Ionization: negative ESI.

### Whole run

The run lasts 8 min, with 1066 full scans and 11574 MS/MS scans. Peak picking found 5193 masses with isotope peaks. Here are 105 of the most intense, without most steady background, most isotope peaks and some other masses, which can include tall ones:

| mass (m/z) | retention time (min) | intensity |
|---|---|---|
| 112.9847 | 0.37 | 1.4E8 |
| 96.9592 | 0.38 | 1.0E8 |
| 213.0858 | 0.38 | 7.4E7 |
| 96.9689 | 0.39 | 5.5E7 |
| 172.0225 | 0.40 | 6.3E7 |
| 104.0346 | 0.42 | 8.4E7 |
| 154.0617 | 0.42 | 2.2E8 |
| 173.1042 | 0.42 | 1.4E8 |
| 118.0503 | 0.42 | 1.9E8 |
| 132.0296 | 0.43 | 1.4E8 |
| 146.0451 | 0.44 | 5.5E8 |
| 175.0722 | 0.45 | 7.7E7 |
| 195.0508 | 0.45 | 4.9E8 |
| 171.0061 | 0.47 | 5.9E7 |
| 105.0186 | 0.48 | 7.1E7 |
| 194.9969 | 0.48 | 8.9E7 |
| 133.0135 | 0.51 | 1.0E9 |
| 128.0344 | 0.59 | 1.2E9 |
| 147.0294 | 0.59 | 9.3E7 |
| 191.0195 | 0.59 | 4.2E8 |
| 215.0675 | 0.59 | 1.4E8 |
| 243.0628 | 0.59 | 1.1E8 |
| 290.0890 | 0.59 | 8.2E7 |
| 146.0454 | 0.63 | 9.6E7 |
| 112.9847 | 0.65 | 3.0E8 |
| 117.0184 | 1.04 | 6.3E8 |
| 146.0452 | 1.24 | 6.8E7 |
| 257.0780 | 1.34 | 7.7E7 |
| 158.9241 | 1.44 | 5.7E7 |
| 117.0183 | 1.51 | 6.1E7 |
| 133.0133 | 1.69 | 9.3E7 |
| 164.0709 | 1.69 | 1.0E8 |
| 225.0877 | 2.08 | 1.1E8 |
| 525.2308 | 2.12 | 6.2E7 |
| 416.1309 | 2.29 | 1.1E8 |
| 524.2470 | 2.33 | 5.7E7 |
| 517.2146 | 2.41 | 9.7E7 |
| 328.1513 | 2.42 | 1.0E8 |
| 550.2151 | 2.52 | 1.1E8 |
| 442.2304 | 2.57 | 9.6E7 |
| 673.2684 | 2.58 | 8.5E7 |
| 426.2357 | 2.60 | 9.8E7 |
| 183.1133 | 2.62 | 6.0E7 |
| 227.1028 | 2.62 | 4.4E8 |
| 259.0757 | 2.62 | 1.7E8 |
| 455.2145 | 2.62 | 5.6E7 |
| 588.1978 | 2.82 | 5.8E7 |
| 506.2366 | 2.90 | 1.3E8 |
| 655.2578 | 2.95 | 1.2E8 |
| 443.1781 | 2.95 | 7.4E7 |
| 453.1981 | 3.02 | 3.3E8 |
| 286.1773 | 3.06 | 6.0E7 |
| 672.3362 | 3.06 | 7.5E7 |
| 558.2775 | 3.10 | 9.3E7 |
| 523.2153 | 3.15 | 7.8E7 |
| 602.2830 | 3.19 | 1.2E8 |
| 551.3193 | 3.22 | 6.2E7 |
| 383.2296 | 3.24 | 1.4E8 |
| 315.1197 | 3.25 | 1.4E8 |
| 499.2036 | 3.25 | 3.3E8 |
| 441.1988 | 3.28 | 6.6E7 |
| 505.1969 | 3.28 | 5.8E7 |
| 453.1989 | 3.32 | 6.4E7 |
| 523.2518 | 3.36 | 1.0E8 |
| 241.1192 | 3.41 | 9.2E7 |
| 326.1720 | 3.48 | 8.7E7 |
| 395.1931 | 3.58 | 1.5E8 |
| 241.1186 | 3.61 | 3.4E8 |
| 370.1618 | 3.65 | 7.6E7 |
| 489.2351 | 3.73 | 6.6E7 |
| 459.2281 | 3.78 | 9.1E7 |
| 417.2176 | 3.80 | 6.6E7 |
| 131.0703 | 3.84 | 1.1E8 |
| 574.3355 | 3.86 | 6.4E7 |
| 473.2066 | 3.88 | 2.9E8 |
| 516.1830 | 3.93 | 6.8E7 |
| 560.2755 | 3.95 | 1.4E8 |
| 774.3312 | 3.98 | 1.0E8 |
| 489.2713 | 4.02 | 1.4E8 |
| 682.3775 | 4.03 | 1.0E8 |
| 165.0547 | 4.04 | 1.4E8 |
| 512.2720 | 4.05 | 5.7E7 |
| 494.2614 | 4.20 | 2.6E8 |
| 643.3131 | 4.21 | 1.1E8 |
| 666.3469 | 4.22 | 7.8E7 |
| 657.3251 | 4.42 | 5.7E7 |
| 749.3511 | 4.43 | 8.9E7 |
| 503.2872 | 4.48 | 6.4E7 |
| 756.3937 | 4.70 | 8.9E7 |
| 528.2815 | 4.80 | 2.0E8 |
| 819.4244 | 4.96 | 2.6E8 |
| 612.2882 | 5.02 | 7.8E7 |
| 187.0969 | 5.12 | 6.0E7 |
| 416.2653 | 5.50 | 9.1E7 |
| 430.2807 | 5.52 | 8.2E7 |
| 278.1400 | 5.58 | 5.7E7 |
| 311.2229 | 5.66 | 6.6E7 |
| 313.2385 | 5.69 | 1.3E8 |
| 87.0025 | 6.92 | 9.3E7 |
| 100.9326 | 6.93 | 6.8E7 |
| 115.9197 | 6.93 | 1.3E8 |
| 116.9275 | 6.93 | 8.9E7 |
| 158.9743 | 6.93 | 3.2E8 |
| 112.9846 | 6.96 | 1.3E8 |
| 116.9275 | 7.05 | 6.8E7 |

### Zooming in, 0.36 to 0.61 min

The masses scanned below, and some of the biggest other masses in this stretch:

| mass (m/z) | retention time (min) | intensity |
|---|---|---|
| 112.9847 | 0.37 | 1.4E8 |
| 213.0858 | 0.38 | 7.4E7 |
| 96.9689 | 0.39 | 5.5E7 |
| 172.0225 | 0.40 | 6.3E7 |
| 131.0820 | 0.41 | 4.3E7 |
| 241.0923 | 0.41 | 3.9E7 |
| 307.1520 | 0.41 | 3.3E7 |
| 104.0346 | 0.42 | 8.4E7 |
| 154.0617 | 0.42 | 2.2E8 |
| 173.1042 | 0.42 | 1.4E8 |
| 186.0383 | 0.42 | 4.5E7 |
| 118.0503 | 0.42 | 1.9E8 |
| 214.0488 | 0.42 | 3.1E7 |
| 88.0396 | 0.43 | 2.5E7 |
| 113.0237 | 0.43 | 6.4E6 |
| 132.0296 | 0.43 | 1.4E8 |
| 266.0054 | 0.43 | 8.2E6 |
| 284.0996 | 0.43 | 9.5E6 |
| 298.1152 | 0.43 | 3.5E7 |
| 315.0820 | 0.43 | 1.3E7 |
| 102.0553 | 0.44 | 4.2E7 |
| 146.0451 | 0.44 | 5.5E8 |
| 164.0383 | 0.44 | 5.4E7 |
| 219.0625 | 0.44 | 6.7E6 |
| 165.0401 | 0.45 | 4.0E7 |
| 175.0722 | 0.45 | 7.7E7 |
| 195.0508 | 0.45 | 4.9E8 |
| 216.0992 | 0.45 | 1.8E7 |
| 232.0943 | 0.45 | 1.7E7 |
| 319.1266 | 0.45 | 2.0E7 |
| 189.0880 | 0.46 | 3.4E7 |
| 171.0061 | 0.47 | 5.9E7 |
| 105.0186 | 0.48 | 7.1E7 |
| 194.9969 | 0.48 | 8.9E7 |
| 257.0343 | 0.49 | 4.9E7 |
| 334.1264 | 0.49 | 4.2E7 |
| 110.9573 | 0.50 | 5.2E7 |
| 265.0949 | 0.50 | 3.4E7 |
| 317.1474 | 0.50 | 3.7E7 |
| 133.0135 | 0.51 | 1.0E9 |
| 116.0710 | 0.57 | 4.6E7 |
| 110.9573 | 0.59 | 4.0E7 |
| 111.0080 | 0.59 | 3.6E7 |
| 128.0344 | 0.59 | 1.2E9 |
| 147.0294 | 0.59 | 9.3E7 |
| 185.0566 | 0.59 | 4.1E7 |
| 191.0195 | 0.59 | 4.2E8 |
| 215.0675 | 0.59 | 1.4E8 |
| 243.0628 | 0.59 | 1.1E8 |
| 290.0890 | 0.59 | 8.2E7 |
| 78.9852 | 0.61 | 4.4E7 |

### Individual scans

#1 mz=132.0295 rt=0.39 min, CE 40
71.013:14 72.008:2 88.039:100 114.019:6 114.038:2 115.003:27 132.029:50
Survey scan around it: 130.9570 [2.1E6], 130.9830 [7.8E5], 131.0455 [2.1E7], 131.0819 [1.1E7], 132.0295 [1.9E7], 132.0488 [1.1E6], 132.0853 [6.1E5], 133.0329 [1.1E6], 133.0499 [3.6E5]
Composition C4H6NO4-; not identified further. Likely class: Carboxylic acids and derivatives.
Peak assignments:
71.013 C3H3O2- loss of CH3NO2
88.039 C3H6NO2- loss of CO2
114.019 C4H4NO3- loss of H2O
115.003 C4H3O4- loss of NH3
132.029 C4H6NO4- precursor

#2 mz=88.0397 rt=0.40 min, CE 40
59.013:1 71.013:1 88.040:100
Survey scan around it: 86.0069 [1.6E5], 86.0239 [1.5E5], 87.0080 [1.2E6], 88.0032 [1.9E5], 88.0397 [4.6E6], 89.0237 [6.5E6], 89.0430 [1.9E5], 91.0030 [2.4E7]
Elutes with scan 1, whose fragments include this mass, so it may be a piece broken off in the ion source. From this scan alone: Ion formula probably C3H6NO2-. Possibly formed in the source.
Peak assignments:
59.013 C2H3O2- loss of CH3N
71.013 C3H3O2- loss of NH3
88.040 C3H6NO2- precursor

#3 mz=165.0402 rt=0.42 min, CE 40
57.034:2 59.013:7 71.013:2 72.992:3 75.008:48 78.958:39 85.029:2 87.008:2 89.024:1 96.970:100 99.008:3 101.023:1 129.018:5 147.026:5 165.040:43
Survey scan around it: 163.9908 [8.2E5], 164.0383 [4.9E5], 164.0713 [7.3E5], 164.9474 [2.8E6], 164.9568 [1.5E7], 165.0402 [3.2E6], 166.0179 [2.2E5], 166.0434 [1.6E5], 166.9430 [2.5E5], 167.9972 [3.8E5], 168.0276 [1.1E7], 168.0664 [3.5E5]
Composition C5H9O6-; not identified further. Some main peaks are unassigned, so the spectrum may be mixed. The spectrum may be mixed.

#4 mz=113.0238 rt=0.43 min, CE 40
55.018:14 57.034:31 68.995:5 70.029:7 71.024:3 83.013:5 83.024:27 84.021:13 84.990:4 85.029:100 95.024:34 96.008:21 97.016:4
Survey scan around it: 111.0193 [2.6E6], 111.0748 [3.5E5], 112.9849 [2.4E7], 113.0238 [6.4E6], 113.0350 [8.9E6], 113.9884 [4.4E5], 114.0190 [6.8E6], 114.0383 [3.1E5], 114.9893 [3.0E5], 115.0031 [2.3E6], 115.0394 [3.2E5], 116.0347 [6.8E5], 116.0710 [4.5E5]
Composition C5H5O3-; not identified further. Possibly formed in the source.
Peak assignments:
55.018 C3H3O- loss of C2H2O2
57.034 C3H5O- loss of C2O2
83.013 C4H3O2- loss of CH2O
85.029 C4H5O2- loss of CO

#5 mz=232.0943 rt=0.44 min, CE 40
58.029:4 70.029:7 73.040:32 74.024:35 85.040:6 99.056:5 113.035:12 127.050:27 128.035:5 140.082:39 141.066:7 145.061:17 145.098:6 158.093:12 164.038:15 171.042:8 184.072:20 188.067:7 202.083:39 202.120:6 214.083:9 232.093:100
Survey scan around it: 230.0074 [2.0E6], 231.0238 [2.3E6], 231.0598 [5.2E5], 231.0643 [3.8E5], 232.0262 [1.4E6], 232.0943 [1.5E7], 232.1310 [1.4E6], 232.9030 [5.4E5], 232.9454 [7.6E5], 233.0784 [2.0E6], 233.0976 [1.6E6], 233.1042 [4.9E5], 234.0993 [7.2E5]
[M-H]- of C8H15N3O5; a weak lead is Ser-Gln, NC(=O)CCC(NC(=O)C(N)CO)C(=O)O or something close to it. Likely class: Carboxylic acids and derivatives.
Peak assignments:
58.029 C2H4NO-
70.029 C3H4NO-
73.040 C2H5N2O-
74.024 C2H4NO2-
85.040 C3H5N2O-
99.056 C4H7N2O-
113.035 C4H5N2O2-
127.050 C5H7N2O2-
128.035 C5H6NO3-
140.082 C6H10N3O- loss of C2H4O4
141.066 C6H9N2O2- loss of C2H5NO3
145.061 C5H9N2O3- loss of C3H5NO2
145.098 C6H13N2O2- loss of C2HNO3
158.093 C6H12N3O2- loss of C2H2O3
184.072 C7H10N3O3- loss of CH4O2
188.067 C6H10N3O4- loss of C2H4O
202.083 C7H12N3O4- loss of CH2O
214.083 C8H12N3O4- loss of H2O
232.093 C8H14N3O5- precursor

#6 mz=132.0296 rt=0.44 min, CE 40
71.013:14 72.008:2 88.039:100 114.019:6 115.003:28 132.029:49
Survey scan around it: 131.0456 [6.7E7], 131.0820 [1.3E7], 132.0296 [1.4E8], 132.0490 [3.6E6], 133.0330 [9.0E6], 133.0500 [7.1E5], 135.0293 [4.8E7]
Composition C4H6NO4-; not identified further. Likely class: Carboxylic acids and derivatives.
Peak assignments:
71.013 C3H3O2- loss of CH3NO2
88.039 C3H6NO2- loss of CO2
114.019 C4H4NO3- loss of H2O
115.003 C4H3O4- loss of NH3
132.029 C4H6NO4- precursor

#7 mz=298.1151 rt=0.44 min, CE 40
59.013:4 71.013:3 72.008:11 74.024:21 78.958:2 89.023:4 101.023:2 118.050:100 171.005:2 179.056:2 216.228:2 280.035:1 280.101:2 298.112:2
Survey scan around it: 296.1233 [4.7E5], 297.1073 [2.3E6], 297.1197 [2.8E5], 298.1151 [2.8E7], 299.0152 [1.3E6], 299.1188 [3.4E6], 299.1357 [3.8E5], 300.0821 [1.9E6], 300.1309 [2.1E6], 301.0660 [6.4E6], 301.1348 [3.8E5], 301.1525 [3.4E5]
Likely formula C9H19NO7 ([M+HCOO]-, ion C10H20NO9-).
Peak assignments:
72.008 C2H2NO2-
74.024 C2H4NO2-
118.050 C4H8NO3-
298.112 C10H20NO9- precursor
Chance of each structure for C9H19NO7 [M+HCOO]-:
CC(O)C(N)C(=O)OCC(O)C(O)C(O)CO (in silico) (0.16)
not listed (0.84)

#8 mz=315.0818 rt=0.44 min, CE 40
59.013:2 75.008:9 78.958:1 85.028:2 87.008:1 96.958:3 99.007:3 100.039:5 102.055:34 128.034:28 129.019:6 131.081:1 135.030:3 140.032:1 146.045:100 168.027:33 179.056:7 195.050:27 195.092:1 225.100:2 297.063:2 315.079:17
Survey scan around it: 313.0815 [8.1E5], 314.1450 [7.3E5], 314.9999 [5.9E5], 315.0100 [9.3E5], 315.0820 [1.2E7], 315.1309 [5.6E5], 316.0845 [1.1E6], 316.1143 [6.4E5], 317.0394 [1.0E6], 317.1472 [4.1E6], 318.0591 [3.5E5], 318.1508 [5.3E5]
Ion formula probably C10H16N2NaO8-. Another ion of the same compound would help confirm this.
Peak assignments:
75.008 C2H3O3-
100.039 C4H6NO2-
102.055 C4H8NO2-
128.034 C5H6NO3-
129.019 C5H5O4-
146.045 C5H8NO4-
168.027 C5H7NNaO4-
179.056 C6H11O6-
195.050 C6H11O7-
315.079 C10H16N2NaO8- precursor

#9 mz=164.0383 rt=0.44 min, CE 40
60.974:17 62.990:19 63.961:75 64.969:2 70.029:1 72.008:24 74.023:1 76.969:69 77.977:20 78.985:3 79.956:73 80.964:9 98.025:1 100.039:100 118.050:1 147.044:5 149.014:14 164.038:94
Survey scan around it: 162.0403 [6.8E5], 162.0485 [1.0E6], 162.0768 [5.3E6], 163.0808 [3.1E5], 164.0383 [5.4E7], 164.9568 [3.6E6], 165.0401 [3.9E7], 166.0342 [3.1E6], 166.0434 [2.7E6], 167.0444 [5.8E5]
Neutral formula C5H11NO3S ([M-H]-); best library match Methionine sulfoxide, SMILES C(=O)(O)C(N)CCS(C)=O.
Peak assignments:
60.974 CHOS-
62.990 CH3OS-
64.969 HO2S- loss of C5H9NO
72.008 C2H2NO2- loss of C3H8OS
76.969 CHO2S- loss of C4H9NO
78.985 CH3O2S- loss of C4H7NO
80.964 HO3S- loss of C5H9N
100.039 C4H6NO2- (*CCC(N)C(=O)O)
164.038 C5H10NO3S- precursor

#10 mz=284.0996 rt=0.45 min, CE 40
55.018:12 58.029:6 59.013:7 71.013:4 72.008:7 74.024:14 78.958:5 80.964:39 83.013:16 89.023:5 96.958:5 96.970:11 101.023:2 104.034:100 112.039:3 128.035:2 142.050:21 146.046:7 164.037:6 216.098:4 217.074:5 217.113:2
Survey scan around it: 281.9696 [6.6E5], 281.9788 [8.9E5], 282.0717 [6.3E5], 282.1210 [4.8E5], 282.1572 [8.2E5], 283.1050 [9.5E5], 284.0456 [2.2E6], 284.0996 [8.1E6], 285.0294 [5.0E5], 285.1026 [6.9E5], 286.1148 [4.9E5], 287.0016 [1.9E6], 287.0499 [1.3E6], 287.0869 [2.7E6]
Precursor loses C6H12O6 to 104.034. Small ions: 142.050 C6H8NO3-, 104.034 C3H6NO3-, 74.024 C2H4NO2-, 72.008 C2H2NO2-, 59.013 C2H3O2-, 58.029 C2H4NO-, 55.018 C3H3O-.

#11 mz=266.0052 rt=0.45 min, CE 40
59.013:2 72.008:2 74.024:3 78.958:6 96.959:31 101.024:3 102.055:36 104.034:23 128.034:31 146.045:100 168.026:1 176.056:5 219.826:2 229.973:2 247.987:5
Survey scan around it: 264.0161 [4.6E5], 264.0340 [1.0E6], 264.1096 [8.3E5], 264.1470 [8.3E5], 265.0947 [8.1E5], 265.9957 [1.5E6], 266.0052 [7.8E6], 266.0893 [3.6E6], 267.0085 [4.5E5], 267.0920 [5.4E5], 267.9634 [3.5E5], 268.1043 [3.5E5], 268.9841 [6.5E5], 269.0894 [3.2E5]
Small ions: 128.034 C5H6NO3-, 104.034 C3H6NO3-, 102.055 C4H8NO2-. Tentative formulas, best first: C7H9NO8P-, score 0.50.

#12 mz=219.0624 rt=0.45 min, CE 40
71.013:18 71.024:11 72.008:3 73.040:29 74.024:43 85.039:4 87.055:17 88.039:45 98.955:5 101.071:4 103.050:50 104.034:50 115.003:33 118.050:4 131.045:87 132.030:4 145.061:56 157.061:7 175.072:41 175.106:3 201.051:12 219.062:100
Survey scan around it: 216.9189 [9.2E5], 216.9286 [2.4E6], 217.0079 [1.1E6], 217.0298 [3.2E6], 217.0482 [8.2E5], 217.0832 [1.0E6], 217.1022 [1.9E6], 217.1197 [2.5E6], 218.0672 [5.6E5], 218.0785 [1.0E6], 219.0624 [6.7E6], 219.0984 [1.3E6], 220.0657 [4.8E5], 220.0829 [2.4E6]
[M-H]- of C7H12N2O6; a weak lead is H-ser-asp-oh, NC(CO)C(=O)NC(CC(=O)O)C(=O)O or something close to it. Likely class: Carboxylic acids and derivatives.
Peak assignments:
71.013 C3H3O2-
71.024 C2H3N2O-
73.040 C2H5N2O-
74.024 C2H4NO2-
85.039 C3H5N2O-
87.055 C3H7N2O-
88.039 C3H6NO2-
101.071 C4H9N2O-
103.050 C3H7N2O2-
104.034 C3H6NO3-
115.003 C4H3O4-
118.050 C4H8NO3-
131.045 C4H7N2O3- loss of C3H4O3
132.030 C4H6NO4- loss of C3H5NO2
145.061 C5H9N2O3- loss of C2H2O3
157.061 C6H9N2O3- loss of CH2O3
175.072 C6H11N2O4- loss of CO2
201.051 C7H9N2O5- loss of H2O
219.062 C7H11N2O6- precursor

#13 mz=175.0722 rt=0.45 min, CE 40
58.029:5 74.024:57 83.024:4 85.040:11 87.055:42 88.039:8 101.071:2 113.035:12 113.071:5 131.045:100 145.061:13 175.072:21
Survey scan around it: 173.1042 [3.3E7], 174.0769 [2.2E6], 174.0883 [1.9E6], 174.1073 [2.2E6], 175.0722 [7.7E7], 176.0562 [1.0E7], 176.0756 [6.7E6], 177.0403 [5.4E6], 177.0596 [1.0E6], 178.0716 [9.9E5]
Composition C6H11N2O4-; not identified further. Likely class: Carboxylic acids and derivatives.
Peak assignments:
58.029 C2H4NO-
74.024 C2H4NO2-
85.040 C3H5N2O- loss of C3H6O3
87.055 C3H7N2O- loss of C3H4O3
88.039 C3H6NO2- loss of C3H5NO2
113.035 C4H5N2O2- loss of C2H6O2
113.071 C5H9N2O- loss of CH2O3
131.045 C4H7N2O3- loss of C2H4O
145.061 C5H9N2O3- loss of CH2O
175.072 C6H11N2O4- precursor

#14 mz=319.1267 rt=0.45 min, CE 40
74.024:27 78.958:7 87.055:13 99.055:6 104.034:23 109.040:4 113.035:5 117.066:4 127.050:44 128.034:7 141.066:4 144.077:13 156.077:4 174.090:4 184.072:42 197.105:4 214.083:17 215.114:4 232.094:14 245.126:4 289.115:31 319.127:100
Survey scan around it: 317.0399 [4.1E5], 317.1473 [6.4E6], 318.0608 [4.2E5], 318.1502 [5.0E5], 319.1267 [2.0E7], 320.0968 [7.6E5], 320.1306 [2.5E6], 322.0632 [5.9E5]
Precursor loses CH2O to 289.115. Small ions: 128.034 C5H6NO3-, 104.034 C3H6NO3-, 99.055 C4H7N2O-, 87.055 C3H7N2O-, 74.024 C2H4NO2-.

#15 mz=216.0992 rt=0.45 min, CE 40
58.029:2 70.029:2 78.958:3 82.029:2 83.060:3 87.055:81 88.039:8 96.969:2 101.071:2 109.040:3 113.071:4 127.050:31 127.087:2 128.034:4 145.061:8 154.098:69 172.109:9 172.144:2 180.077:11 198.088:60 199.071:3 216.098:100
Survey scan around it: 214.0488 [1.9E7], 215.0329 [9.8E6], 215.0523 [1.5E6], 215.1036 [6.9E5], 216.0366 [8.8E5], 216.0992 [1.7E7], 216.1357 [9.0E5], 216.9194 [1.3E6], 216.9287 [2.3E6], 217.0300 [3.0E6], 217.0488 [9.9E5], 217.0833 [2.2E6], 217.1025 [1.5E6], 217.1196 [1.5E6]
C8H15N3O4, seen as [M-H]-. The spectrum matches Alanyl-l-glutamine, CC(N)C(=O)NC(CCC(N)=O)C(=O)O (MSI level 2). Belongs to Carboxylic acids and derivatives.
Peak assignments:
83.060 C4H7N2-
87.055 C3H7N2O-
109.040 C5H5N2O-
113.071 C5H9N2O-
127.050 C5H7N2O2- loss of C3H7NO2
145.061 C5H9N2O3- loss of C3H5NO
154.098 C7H12N3O- loss of CH2O3
172.109 C7H14N3O2- loss of CO2
180.077 C8H10N3O2- loss of 2 H2O
198.088 C8H12N3O3- loss of H2O
216.098 C8H14N3O4- precursor

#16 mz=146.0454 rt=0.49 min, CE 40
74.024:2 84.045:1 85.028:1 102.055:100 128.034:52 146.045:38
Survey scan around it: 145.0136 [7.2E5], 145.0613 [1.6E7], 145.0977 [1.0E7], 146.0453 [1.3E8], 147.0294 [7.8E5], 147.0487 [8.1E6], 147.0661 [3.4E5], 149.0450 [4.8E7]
Composition C5H8NO4-; not identified further. Likely class: Carboxylic acids and derivatives.
Peak assignments:
102.055 C4H8NO2- loss of CO2
128.034 C5H6NO3- loss of H2O
146.045 C5H8NO4- precursor

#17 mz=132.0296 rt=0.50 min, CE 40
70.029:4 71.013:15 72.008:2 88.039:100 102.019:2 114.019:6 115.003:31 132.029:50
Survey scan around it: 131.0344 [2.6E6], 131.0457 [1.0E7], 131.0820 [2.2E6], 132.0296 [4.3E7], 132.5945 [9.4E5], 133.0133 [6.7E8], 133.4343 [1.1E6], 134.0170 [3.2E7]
Composition C4H6NO4-; not identified further. Likely class: Carboxylic acids and derivatives.
Peak assignments:
71.013 C3H3O2- loss of CH3NO2
88.039 C3H6NO2- loss of CO2
114.019 C4H4NO3- loss of H2O
115.003 C4H3O4- loss of NH3
132.029 C4H6NO4- precursor

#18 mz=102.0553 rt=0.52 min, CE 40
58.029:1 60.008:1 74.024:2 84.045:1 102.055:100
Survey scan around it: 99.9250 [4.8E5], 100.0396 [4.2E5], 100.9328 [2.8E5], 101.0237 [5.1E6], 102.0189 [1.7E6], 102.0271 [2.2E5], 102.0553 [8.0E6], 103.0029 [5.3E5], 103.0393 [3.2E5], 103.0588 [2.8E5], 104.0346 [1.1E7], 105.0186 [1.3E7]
Elutes with scan 16, which has this ion among its fragments, so it may be a piece broken off in the ion source. Without that clue: Composition C4H8NO2-; not identified further. Possibly formed in the source.
Peak assignments:
58.029 C2H4NO- loss of C2H4O
60.008 CH2NO2- loss of C3H6
74.024 C2H4NO2- loss of C2H4
84.045 C4H6NO- loss of H2O
102.055 C4H8NO2- precursor

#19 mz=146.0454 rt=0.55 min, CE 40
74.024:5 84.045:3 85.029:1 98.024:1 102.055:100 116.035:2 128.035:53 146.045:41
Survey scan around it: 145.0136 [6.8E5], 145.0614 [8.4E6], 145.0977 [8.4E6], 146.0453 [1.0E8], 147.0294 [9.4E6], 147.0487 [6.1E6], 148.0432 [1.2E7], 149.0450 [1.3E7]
Composition C5H8NO4-; not identified further. Likely class: Carboxylic acids and derivatives. Possibly formed in the source.
Peak assignments:
74.024 C2H4NO2- loss of C3H4O2
102.055 C4H8NO2- loss of CO2
128.035 C5H6NO3- loss of H2O
146.045 C5H8NO4- precursor

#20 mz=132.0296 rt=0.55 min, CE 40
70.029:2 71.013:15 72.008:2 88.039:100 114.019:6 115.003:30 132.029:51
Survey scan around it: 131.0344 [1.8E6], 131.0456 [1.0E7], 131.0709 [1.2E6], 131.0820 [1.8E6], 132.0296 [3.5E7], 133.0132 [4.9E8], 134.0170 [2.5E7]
Composition C4H6NO4-; not identified further. Likely class: Carboxylic acids and derivatives.
Peak assignments:
71.013 C3H3O2- loss of CH3NO2
88.039 C3H6NO2- loss of CO2
114.019 C4H4NO3- loss of H2O
115.003 C4H3O4- loss of NH3
132.029 C4H6NO4- precursor

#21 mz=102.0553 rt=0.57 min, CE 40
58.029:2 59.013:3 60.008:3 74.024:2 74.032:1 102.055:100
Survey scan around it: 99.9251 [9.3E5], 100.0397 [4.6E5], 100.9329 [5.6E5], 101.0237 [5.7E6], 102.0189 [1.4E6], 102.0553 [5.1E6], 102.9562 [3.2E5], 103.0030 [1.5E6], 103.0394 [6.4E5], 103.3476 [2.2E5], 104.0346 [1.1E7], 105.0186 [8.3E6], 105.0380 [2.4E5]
Elutes with scan 16, whose fragments include this mass, so it may be a piece formed before the scan. From this scan alone: Composition C4H8NO2-; not identified further. Possibly formed in the source.
Peak assignments:
58.029 C2H4NO- loss of C2H4O
59.013 C2H3O2- loss of C2H5N
60.008 CH2NO2- loss of C3H6
74.024 C2H4NO2- loss of C2H4
102.055 C4H8NO2- precursor

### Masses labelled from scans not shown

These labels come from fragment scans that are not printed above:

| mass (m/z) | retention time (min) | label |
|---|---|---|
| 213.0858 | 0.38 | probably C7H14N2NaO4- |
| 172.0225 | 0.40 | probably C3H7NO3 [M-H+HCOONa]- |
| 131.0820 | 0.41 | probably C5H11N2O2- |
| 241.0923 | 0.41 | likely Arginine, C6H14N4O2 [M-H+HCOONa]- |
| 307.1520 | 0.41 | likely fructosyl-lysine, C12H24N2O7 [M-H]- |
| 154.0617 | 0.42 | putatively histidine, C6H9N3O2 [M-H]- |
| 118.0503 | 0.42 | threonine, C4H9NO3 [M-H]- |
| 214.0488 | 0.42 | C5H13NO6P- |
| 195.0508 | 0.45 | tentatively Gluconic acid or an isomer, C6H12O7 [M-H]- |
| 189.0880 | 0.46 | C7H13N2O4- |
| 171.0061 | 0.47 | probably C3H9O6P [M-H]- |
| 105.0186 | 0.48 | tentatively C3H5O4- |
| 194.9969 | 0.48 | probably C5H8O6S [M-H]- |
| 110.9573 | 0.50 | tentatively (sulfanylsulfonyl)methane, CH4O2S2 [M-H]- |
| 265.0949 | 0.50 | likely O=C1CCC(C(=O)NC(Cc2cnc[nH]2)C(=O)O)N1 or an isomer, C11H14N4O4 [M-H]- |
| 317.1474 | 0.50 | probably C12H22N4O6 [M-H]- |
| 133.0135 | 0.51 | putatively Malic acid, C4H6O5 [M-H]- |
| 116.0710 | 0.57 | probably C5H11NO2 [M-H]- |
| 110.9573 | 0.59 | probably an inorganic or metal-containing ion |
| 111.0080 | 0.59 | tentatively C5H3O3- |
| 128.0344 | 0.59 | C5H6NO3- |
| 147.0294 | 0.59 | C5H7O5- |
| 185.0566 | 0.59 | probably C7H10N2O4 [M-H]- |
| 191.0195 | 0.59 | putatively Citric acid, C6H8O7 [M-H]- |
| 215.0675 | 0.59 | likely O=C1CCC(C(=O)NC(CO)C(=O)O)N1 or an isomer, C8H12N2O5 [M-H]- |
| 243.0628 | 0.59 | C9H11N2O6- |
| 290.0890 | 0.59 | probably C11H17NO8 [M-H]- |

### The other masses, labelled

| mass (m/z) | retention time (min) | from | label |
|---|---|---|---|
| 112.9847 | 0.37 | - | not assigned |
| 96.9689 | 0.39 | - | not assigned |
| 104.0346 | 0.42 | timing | probably [M-H]- of the molecule that gives 172.0225 (C3H7NO3) |
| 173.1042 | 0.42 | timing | probably [M-H]- of the molecule that gives 241.0923 (likely Arginine) |
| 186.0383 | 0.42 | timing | probably [M-H+HCOONa]- of the molecule that gives 118.0503 (threonine) |
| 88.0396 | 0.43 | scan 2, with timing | C3H6NO2-, probably an in-source fragment of the molecule that gives 216.0992 (putatively Alanyl-l-glutamine) |
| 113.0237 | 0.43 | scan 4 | probably C5H5O3- |
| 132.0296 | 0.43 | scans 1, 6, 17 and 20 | C4H6NO4- |
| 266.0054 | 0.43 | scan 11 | not assigned |
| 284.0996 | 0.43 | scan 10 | not assigned |
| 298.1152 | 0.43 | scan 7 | probably C9H19NO7 [M+HCOO]- |
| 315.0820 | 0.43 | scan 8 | tentatively C10H16N2NaO8- |
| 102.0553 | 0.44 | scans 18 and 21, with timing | C4H8NO2-, probably an in-source fragment of the molecule that gives 146.0451 (C5H8NO4-) |
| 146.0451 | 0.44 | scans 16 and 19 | C5H8NO4- |
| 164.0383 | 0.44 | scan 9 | putatively Methionine sulfoxide, C5H11NO3S [M-H]- |
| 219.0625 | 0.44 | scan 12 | tentatively H-ser-asp-oh or an isomer, C7H12N2O6 [M-H]- |
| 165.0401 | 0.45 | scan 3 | probably C5H9O6- (the spectrum may be mixed) |
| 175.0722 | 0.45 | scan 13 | C6H11N2O4- |
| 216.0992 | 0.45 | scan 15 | putatively Alanyl-l-glutamine, C8H15N3O4 [M-H]- |
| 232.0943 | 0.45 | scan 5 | tentatively Ser-Gln or an isomer, C8H15N3O5 [M-H]- |
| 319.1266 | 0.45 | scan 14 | not assigned |
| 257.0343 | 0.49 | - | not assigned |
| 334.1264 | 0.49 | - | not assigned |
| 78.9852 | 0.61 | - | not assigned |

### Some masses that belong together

- At 0.40 min, 2 masses probably come from one molecule, C3H7NO3: 172.0225 [M-H+HCOONa]- and 104.0346 [M-H]-.
- At 0.41 min, 2 masses probably come from one molecule, likely Arginine (C6H14N4O2): 241.0923 [M-H+HCOONa]- and 173.1042 [M-H]-.
- At 0.42 min, 2 masses probably come from one molecule, threonine (C4H9NO3): 118.0503 [M-H]- and 186.0383 [M-H+HCOONa]-.
- At 0.45 min, 2 masses probably come from one molecule, putatively Alanyl-l-glutamine (C8H15N3O4): 216.0992 [M-H]- and 88.0396 fragment.